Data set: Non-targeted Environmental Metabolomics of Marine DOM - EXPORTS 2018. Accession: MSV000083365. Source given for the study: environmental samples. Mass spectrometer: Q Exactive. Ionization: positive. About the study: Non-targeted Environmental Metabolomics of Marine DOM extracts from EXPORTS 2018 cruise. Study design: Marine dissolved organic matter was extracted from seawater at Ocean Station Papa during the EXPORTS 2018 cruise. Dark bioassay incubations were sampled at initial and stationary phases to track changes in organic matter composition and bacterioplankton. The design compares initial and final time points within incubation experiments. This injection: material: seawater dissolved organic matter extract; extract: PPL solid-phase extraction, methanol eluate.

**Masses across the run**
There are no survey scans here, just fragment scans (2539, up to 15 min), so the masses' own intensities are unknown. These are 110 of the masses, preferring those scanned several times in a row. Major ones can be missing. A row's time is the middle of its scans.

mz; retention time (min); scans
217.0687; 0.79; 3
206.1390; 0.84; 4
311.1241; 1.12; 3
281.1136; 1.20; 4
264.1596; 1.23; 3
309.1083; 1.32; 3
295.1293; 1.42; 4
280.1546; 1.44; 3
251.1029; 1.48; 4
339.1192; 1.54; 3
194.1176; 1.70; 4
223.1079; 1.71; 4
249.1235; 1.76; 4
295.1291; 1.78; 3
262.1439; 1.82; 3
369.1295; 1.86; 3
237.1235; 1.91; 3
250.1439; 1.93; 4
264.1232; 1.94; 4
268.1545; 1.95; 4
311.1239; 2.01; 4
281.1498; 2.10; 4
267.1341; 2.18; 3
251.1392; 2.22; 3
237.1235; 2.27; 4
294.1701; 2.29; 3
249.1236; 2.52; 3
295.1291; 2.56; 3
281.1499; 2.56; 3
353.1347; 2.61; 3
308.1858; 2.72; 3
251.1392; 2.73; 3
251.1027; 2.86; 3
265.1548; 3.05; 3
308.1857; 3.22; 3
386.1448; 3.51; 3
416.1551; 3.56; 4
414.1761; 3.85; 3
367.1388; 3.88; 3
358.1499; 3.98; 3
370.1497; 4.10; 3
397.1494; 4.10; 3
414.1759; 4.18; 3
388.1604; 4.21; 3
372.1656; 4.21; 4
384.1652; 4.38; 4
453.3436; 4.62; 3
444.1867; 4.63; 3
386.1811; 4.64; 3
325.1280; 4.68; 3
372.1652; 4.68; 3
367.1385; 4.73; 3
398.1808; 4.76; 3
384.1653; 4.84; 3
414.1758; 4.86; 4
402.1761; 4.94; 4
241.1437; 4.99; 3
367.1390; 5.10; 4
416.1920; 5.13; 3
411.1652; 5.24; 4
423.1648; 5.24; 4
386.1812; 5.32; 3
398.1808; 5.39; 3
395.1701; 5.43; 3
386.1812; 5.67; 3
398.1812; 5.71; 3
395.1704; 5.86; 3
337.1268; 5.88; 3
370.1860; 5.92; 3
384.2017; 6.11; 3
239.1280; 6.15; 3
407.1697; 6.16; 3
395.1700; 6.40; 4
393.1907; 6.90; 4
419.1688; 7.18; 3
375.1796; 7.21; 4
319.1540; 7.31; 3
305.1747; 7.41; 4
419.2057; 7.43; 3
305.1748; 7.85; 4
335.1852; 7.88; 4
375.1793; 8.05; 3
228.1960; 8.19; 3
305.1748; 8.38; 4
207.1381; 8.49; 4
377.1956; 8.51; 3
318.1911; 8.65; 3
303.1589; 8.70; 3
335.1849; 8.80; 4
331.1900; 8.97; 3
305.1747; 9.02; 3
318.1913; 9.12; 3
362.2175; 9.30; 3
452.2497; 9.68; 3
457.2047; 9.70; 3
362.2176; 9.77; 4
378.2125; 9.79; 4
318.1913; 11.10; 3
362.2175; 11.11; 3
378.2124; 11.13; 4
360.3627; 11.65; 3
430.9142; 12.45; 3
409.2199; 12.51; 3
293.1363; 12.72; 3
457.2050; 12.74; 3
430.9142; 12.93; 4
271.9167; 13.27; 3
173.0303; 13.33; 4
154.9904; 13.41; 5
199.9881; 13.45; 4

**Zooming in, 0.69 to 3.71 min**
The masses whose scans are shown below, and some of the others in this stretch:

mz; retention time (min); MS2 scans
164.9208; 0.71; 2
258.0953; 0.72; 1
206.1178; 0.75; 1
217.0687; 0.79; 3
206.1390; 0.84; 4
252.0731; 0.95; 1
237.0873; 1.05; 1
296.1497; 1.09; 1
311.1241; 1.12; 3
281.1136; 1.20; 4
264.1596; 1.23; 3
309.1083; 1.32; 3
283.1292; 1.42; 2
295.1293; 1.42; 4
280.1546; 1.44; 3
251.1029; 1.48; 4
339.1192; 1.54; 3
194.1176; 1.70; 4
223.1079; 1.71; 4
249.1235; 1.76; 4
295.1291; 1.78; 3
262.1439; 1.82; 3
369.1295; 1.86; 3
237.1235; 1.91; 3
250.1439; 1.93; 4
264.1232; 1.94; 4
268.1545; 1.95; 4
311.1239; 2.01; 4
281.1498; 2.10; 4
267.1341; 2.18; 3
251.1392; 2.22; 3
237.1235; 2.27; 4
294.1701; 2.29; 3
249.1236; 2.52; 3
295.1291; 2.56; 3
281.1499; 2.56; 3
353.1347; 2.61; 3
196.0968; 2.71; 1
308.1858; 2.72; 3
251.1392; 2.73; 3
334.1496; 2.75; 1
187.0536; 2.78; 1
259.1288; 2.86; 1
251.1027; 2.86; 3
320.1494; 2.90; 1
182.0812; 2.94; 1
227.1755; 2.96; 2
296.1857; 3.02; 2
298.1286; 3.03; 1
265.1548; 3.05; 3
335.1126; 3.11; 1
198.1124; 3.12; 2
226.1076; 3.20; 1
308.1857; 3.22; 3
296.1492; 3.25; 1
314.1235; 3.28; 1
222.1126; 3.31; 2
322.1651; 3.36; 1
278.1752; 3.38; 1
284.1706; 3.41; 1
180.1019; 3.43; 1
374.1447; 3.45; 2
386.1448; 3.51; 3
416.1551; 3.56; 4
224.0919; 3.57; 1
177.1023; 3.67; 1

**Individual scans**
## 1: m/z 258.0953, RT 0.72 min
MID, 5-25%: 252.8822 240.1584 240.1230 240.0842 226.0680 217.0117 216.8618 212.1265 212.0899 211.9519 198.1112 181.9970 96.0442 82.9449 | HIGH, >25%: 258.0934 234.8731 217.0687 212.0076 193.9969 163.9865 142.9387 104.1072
Tentative composition C9H17NNaO6+. This ion alone may not settle the call. Some main peaks are unassigned, so the spectrum may be mixed.

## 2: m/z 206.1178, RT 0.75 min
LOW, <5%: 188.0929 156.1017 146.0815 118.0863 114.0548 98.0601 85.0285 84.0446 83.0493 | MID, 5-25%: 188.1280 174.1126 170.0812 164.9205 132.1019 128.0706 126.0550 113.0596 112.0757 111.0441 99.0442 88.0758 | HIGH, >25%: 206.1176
Ion formula C12H16NO2+; adduct and structure open.
Peaks:
- 83.0493 C5H7O+ loss of C7H9NO
- 84.0446 C4H6NO+ loss of C8H10O
- 85.0285 C4H5O2+ loss of C8H11N
- 88.0758 C4H10NO+ loss of C8H6O
- 98.0601 C5H8NO+ loss of C7H8O
- 99.0442 C5H7O2+ loss of C7H9N
- 111.0441 C6H7O2+ loss of C6H9N
- 112.0757 C6H10NO+ loss of C6H6O
- 113.0596 C6H9O2+ loss of C6H7N
- 114.0548 C5H8NO2+ loss of C7H8
- 118.0863 C5H12NO2+ loss of C7H4
- 126.0550 C6H8NO2+ loss of C6H8
- 128.0706 C6H10NO2+ loss of C6H6
- 156.1017 C8H14NO2+ loss of C4H2
- 206.1176 precursor

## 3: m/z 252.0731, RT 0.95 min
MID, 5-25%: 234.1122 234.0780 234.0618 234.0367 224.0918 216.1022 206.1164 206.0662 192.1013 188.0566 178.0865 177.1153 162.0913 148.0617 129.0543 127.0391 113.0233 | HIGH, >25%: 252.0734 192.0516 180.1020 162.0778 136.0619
C9H10N5O4+; most likely C9H9N5O4 as [M+H]+. No structure assigned. Likely class: Carboxylic acids and derivatives.
Ranked candidates for C9H9N5O4 [M+H]+:
- 2-(9H-purin-6-ylamino)butanedioic acid, O=C(O)CC(Nc1ncnc2[nH]cnc12)C(=O)O: 16%
- other: 84%
Peaks:
- 113.0233 C5H5O3+ loss of C4H5N5O
- 127.0391 C6H7O3+ loss of C3H3N5O
- 129.0543 C6H9O3+ loss of C3HN5O
- 136.0619 C5H6N5+ loss of C4H4O4
- 148.0617 C6H6N5+ loss of C3H4O4
- 162.0778 C7H8N5+ loss of C2H2O4
- 188.0566 C8H6N5O+ loss of CH2O2 + H2O
- 192.0516 C7H6N5O2+ loss of C2H4O2
- 234.0618 C9H8N5O3+ loss of H2O
- 252.0734 precursor

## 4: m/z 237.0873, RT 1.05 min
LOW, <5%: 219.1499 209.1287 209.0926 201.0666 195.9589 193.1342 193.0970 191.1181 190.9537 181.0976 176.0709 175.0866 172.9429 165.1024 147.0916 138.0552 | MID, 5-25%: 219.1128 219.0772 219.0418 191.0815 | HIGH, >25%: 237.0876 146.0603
Ion formula C11H13N2O4+; adduct and structure open.
Ranked candidates for C11H12N2O4 [M+H]+:
- 3-(3-hydroxy-2-oxo-2,3-dihydro-1H-indol-3-yl)-alanine, NC(CC1(O)C(=O)Nc2ccccc21)C(=O)O: 34%
- O=C(O)C(Cc1c[nH]c2ccc(O)cc12)NO: 6%
- Formylkynurenine, NC(CC(=O)c1ccccc1NC=O)C(=O)O: 4%
- other: 56%
Peaks:
- 146.0603 C9H8NO+ loss of C2H5NO3
- 191.0815 C10H11N2O2+ loss of CH2O2
- 193.0970 C10H13N2O2+ loss of CO2
- 219.0772 C11H11N2O3+ loss of H2O
- 237.0876 precursor

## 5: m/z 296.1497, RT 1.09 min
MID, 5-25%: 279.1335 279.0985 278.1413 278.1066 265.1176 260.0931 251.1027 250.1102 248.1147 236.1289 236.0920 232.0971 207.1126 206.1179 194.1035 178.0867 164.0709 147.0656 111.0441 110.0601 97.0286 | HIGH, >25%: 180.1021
Ion formula C15H22NO5+; adduct and structure open. This ion alone may not settle the call.
Peaks:
- 97.0286 C5H5O2+ loss of C10H17NO3
- 110.0601 C6H8NO+ loss of C9H14O4
- 111.0441 C6H7O2+ loss of C9H15NO3
- 147.0656 C6H11O4+ loss of C9H11NO
- 164.0709 C9H10NO2+ loss of C6H12O3
- 178.0867 C10H12NO2+ loss of C5H10O3
- 180.1021 C10H14NO2+ loss of C5H8O3
- 206.1179 C12H16NO2+ loss of C3H6O3
- 232.0971 C13H14NO3+
- 236.0920 C12H14NO4+ loss of C3H8O
- 236.1289 C13H18NO3+ loss of C2H4O2

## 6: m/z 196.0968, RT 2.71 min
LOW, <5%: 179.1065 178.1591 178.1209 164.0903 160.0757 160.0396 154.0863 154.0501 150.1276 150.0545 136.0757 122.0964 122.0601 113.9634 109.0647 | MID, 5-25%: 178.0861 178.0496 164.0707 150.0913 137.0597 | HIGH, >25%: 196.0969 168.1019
Ion formula C10H14NO3+; adduct and structure open.
Peaks:
- 122.0601 C7H8NO+ loss of C3H6O2
- 136.0757 C8H10NO+ loss of C2H4O2
- 137.0597 C8H9O2+ loss of C2H5NO
- 150.0545 C8H8NO2+ loss of C2H6O
- 150.0913 C9H12NO+ loss of CH2O2
- 154.0863 C8H12NO2+ loss of C2H2O
- 160.0757 C10H10NO+ loss of 2 H2O
- 164.0707 C9H10NO2+ loss of CH4O
- 168.1019 C9H14NO2+ loss of CO
- 178.0861 C10H12NO2+ loss of H2O
- 196.0969 precursor

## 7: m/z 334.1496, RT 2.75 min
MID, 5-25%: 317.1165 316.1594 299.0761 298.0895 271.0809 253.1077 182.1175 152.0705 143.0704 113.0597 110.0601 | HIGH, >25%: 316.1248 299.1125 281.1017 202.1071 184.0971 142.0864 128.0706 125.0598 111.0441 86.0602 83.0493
Ion formula C14H24NO8+; adduct and structure open.
Peaks:
- 83.0493 C5H7O+
- 111.0441 C6H7O2+
- 113.0597 C6H9O2+
- 125.0598 C7H9O2+
- 143.0704 C7H11O3+ loss of C7H13NO5
- 152.0705 C8H10NO2+ loss of C6H14O6
- 182.1175 C10H16NO2+ loss of C4H8O6
- 184.0971 C9H14NO3+ loss of C5H10O5
- 202.1071 C9H16NO4+ loss of C5H8O4
- 253.1077 C13H17O5+
- 271.0809 C12H15O7+
- 281.1017 C14H17O6+ loss of 2 H2O + NH3
- 299.1125 C14H19O7+ loss of H2O + NH3

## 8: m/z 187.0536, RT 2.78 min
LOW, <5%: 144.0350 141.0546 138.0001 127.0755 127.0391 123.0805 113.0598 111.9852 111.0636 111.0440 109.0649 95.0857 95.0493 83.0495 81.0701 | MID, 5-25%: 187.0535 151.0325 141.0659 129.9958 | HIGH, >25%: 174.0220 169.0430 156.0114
C7H11N2O2S+; most likely C7H10N2O2S as [M+H]+. No structure assigned. Likely class: Azoles.
Ranked candidates for C7H10N2O2S [M+H]+:
- 2-(1-hydroxyethyl)-N-methyl-1,3-thiazole-4-carboxamide, CNC(=O)c1csc(C(C)O)n1: 47%
- other: 53%
Peaks:
- 129.9958 C4H4NO2S+ loss of C3H7N
- 141.0659 C6H9N2O2+ loss of CH2S
- 151.0325 C7H7N2S+ loss of 2 H2O
- 156.0114 C6H6NO2S+ loss of CH5N
- 169.0430 C7H9N2OS+ loss of H2O
- 187.0535 precursor

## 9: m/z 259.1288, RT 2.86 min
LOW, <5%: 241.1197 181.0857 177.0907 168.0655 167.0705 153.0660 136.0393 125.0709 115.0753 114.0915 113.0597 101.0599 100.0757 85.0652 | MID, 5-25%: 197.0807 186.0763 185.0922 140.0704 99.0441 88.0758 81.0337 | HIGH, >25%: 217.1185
C11H19N2O5+; most likely C11H18N2O5 as [M+H]+. No structure assigned.
Peaks:
- 81.0337 C5H5O+ loss of C6H14N2O4
- 88.0758 C4H10NO+ loss of C7H9NO4
- 99.0441 C5H7O2+ loss of C6H12N2O3
- 114.0915 C6H12NO+ loss of C5H7NO4
- 136.0393 C7H6NO2+
- 140.0704 C7H10NO2+ loss of C4H9NO3
- 168.0655 C8H10NO3+ loss of C3H9NO2
- 185.0922 C8H13N2O3+ loss of C3H6O2
- 186.0763 C8H12NO4+ loss of C3H7NO
- 197.0807 C10H13O4+ loss of CH6N2O
- 217.1185 C9H17N2O4+ loss of C2H2O

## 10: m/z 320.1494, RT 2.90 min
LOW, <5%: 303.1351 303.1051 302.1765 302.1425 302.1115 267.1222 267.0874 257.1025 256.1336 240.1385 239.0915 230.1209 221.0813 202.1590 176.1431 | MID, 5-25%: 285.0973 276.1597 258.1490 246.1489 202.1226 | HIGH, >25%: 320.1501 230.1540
C17H22NO5+; most likely C17H21NO5 as [M+H]+. No structure assigned.
Peaks:
- 176.1431 C12H18N+ loss of C5H4O5
- 202.1226 C13H16NO+ loss of C4H6O4
- 202.1590 C14H20N+ loss of C3H2O5
- 221.0813 C12H13O4+ loss of C5H9NO
- 230.1540 C15H20NO+ loss of C2H2O4
- 239.0915 C12H15O5+ loss of C5H7N
- 240.1385 C16H18NO+ loss of CH4O4
- 246.1489 C15H20NO2+ loss of C2H2O3
- 256.1336 C16H18NO2+ loss of CH2O2 + H2O
- 258.1490 C16H20NO2+ loss of CH2O3
- 267.1222 C14H19O5+ loss of C3H3N
- 276.1597 C16H22NO3+ loss of CO2
- 320.1501 precursor

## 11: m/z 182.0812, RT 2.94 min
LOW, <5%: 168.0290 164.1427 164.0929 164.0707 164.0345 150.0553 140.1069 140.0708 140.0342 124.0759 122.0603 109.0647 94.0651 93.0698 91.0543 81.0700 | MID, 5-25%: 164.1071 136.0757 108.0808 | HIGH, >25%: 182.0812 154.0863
Ion formula C9H12NO3+; adduct and structure open.
Peaks:
- 108.0808 C7H10N+ loss of C2H2O3
- 136.0757 C8H10NO+ loss of CH2O2
- 154.0863 C8H12NO2+ loss of CO
- 164.0707 C9H10NO2+ loss of H2O
- 182.0812 precursor

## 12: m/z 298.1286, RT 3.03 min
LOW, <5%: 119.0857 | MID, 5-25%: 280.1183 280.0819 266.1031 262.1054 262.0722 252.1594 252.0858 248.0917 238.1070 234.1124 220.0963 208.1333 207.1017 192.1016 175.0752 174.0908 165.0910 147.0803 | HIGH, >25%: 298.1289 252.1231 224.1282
C14H20NO6+; most likely C14H19NO6 as [M+H]+. No structure assigned.
Peaks:
- 119.0857 C9H11+ loss of C5H9NO6
- 147.0803 C10H11O+ loss of C4H9NO5
- 165.0910 C10H13O2+ loss of C4H7NO4
- 174.0908 C11H12NO+ loss of C3H8O5
- 175.0752 C11H11O2+ loss of C3H9NO4
- 192.1016 C11H14NO2+ loss of C3H6O4
- 207.1017 C12H15O3+ loss of C2H5NO3
- 208.1333 C12H18NO2+ loss of C2H2O4
- 220.0963 C12H14NO3+ loss of C2H6O3
- 224.1282 C12H18NO3+ loss of C2H2O3
- 234.1124 C13H16NO3+ loss of CH2O2 + H2O
- 238.1070 C12H16NO4+ loss of C2H4O2
- 248.0917 C13H14NO4+
- 252.1231 C13H18NO4+ loss of CH2O2
- 266.1031 C13H16NO5+ loss of CH4O
- 280.1183 C14H18NO5+ loss of H2O
- 298.1289 precursor

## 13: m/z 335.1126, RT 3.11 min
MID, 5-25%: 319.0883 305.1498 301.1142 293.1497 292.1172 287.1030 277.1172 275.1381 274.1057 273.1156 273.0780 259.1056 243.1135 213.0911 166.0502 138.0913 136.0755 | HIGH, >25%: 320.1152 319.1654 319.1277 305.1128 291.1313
Fragments with one fitting formula: 138.0913 C8H12NO+, 136.0755 C8H10NO+. No formula scored well. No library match.

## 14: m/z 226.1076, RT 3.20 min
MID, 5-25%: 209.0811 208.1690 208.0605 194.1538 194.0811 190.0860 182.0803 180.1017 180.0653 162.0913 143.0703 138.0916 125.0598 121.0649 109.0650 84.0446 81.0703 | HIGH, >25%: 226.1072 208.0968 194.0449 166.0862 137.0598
C11H16NO4+; most likely C11H15NO4 as [M+H]+. No structure assigned.
Peaks:
- 81.0703 C6H9+ loss of C5H7NO4
- 84.0446 C4H6NO+ loss of C7H10O3
- 109.0650 C7H9O+ loss of C4H7NO3
- 121.0649 C8H9O+ loss of C3H7NO3
- 125.0598 C7H9O2+ loss of C4H7NO2
- 137.0598 C8H9O2+ loss of C3H7NO2
- 138.0916 C8H12NO+ loss of C3H4O3
- 143.0703 C7H11O3+ loss of C4H5NO
- 162.0913 C10H12NO+ loss of CH2O2 + H2O
- 166.0862 C9H12NO2+ loss of C2H4O2
- 180.0653 C9H10NO3+ loss of C2H6O
- 180.1017 C10H14NO2+ loss of CH2O2
- 182.0803 C9H12NO3+ loss of C2H4O
- 190.0860 C11H12NO2+ loss of 2 H2O
- 194.0811 C10H12NO3+ loss of CH4O
- 208.0968 C11H14NO3+ loss of H2O
- 209.0811 C11H13O4+ loss of NH3
- 226.1072 precursor

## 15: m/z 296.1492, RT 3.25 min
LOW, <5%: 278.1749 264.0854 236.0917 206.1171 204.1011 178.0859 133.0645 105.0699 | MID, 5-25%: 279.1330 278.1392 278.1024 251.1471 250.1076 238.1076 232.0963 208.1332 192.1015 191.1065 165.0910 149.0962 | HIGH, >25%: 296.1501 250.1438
Ion formula C15H22NO5+; adduct and structure open.
Peaks:
- 105.0699 C8H9+ loss of C7H13NO5
- 133.0645 C9H9O+ loss of C6H13NO4
- 149.0962 C10H13O+ loss of C5H9NO4
- 165.0910 C10H13O2+ loss of C5H9NO3
- 178.0859 C10H12NO2+ loss of C5H10O3
- 191.1065 C12H15O2+ loss of C3H7NO3
- 192.1015 C11H14NO2+ loss of C4H8O3
- 204.1011 C12H14NO2+ loss of C3H8O3
- 206.1171 C12H16NO2+ loss of C3H6O3
- 208.1332 C12H18NO2+ loss of C3H4O3
- 232.0963 C13H14NO3+
- 236.0917 C12H14NO4+ loss of C3H8O
- 238.1076 C12H16NO4+ loss of C3H6O
- 250.1076 C13H16NO4+ loss of C2H6O
- 250.1438 C14H20NO3+ loss of CH2O2
- 278.1392 C15H20NO4+ loss of H2O
- 296.1501 precursor

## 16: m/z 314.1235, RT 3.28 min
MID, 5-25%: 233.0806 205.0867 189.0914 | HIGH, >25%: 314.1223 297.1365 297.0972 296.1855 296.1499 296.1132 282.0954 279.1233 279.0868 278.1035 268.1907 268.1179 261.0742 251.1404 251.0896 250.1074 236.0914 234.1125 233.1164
Ion formula C14H20NO7+; adduct and structure open.
Peaks:
- 189.0914 C12H13O2+ loss of C2H7NO5
- 205.0867 C12H13O3+ loss of C2H7NO4
- 233.0806 C13H13O4+
- 234.1125 C13H16NO3+ loss of CH4O4
- 236.0914 C12H14NO4+ loss of C2H6O3
- 250.1074 C13H16NO4+ loss of CH2O2 + H2O
- 268.1179 C13H18NO5+ loss of CH2O2
- 279.0868 C14H15O6+ loss of H2O + NH3
- 296.1132 C14H18NO6+ loss of H2O
- 297.0972 C14H17O7+ loss of NH3
- 314.1223 precursor

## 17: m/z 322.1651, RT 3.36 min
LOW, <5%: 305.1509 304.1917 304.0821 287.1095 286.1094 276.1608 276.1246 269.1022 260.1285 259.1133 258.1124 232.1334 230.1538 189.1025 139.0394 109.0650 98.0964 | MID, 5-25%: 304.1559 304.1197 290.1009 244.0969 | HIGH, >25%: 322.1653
Ion formula C17H24NO5+; adduct and structure open.
Peaks:
- 98.0964 C6H12N+
- 109.0650 C7H9O+
- 139.0394 C7H7O3+ loss of C10H17NO2
- 230.1538 C15H20NO+ loss of C2H4O4
- 232.1334 C14H18NO2+ loss of C3H6O3
- 244.0969 C14H14NO3+
- 258.1124 C15H16NO3+
- 260.1285 C15H18NO3+ loss of C2H6O2
- 322.1653 precursor

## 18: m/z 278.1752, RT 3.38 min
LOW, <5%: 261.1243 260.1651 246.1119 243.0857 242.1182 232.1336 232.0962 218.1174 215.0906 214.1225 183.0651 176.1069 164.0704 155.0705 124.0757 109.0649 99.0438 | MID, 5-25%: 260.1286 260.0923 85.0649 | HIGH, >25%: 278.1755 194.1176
Ion formula C16H24NO3+; adduct and structure open.
Peaks:
- 85.0649 C5H9O+ loss of C11H15NO2
- 99.0438 C5H7O2+ loss of C11H17NO
- 109.0649 C7H9O+ loss of C9H15NO2
- 124.0757 C7H10NO+ loss of C9H14O2
- 155.0705 C8H11O3+ loss of C8H13N
- 176.1069 C11H14NO+ loss of C5H10O2
- 194.1176 C11H16NO2+ loss of C5H8O
- 214.1225 C14H16NO+
- 218.1174 C13H16NO2+ loss of C3H8O
- 232.1336 C14H18NO2+ loss of C2H6O
- 260.1651 C16H22NO2+ loss of H2O
- 278.1755 precursor

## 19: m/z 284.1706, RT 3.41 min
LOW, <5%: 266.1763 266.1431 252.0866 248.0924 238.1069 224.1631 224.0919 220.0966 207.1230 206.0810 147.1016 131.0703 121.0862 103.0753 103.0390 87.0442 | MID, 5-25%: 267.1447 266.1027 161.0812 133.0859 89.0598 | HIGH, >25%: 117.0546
C11H26NO7+; most likely C11H22O7 as [M+NH4]+. No structure assigned. Likely class: Carboxylic acids and derivatives.
Peaks:
- 87.0442 C4H7O2+
- 89.0598 C4H9O2+ loss of C7H17NO5
- 103.0390 C4H7O3+
- 103.0753 C5H11O2+ loss of C6H15NO5
- 117.0546 C5H9O3+
- 133.0859 C6H13O3+ loss of C5H13NO4
- 267.1447 C11H23O7+ loss of NH3

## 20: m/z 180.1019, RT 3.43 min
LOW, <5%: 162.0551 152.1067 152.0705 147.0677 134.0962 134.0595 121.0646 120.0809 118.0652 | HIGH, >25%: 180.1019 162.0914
C10H14NO2+; most likely C10H13NO2 as [M+H]+. No structure assigned.
Peaks:
- 120.0809 C8H10N+ loss of C2H4O2
- 152.0705 C8H10NO2+ loss of C2H4
- 162.0914 C10H12NO+ loss of H2O
- 180.1019 precursor

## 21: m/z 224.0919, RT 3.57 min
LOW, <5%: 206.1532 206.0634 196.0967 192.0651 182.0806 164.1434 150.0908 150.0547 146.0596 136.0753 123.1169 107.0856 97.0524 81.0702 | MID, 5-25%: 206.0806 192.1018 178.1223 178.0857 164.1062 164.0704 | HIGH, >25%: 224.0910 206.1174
C11H14NO4+; most likely C11H13NO4 as [M+H]+. No structure assigned.

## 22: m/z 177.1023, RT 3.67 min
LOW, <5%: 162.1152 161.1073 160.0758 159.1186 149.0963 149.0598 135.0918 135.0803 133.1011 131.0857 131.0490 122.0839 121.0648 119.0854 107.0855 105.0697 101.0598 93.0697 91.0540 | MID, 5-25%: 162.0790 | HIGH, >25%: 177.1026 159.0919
Ion formula C10H13N2O+; adduct and structure open.
Peaks:
- 159.0919 C10H11N2+ loss of H2O
- 160.0758 C10H10NO+ loss of NH3
- 162.0790 C9H10N2O+•
- 177.1026 precursor

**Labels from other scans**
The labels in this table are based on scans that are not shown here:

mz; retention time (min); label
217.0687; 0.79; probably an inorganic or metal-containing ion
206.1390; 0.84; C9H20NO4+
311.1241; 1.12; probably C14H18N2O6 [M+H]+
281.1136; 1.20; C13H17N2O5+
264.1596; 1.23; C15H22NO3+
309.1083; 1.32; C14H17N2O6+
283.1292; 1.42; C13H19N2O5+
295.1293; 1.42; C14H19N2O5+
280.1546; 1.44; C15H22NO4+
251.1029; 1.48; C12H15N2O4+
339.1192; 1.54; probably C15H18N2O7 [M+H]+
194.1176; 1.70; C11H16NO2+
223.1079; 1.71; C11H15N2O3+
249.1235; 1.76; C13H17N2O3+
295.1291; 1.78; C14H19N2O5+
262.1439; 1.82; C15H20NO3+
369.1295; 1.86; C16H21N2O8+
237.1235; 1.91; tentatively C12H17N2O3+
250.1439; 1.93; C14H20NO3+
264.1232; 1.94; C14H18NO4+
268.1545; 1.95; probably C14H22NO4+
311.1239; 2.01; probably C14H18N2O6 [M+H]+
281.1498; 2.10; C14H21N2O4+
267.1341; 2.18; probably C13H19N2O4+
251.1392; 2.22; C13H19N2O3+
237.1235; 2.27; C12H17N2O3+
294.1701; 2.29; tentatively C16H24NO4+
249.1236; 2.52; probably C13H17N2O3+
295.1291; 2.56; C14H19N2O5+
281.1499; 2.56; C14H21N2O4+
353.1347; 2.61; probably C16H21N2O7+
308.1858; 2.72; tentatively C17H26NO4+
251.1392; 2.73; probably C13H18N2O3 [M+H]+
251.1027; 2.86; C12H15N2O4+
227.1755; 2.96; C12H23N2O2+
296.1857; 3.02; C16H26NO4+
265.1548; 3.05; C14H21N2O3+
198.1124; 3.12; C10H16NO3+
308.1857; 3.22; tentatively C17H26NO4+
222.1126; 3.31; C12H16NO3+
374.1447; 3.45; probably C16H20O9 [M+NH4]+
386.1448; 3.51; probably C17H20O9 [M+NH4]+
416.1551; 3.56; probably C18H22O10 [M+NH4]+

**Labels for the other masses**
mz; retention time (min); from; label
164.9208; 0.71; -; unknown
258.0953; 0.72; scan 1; tentatively C9H17NNaO6+ (the spectrum may be mixed)
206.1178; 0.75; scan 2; C12H16NO2+
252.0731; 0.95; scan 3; probably C9H9N5O4 [M+H]+
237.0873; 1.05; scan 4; C11H13N2O4+
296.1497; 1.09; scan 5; probably C15H22NO5+
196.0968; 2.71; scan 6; C10H14NO3+
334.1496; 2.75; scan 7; C14H24NO8+
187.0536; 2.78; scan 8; probably C7H10N2O2S [M+H]+
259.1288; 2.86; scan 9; probably C11H18N2O5 [M+H]+
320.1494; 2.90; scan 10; probably C17H21NO5 [M+H]+
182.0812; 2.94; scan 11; C9H12NO3+
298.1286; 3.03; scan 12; probably C14H19NO6 [M+H]+
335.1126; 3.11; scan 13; unknown
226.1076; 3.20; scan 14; probably C11H15NO4 [M+H]+
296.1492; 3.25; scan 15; C15H22NO5+
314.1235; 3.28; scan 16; C14H20NO7+
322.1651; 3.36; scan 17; C17H24NO5+
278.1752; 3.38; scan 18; C16H24NO3+
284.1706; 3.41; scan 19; probably C11H22O7 [M+NH4]+
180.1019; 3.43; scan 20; probably C10H13NO2 [M+H]+
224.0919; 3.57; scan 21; probably C11H13NO4 [M+H]+
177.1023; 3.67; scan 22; C10H13N2O+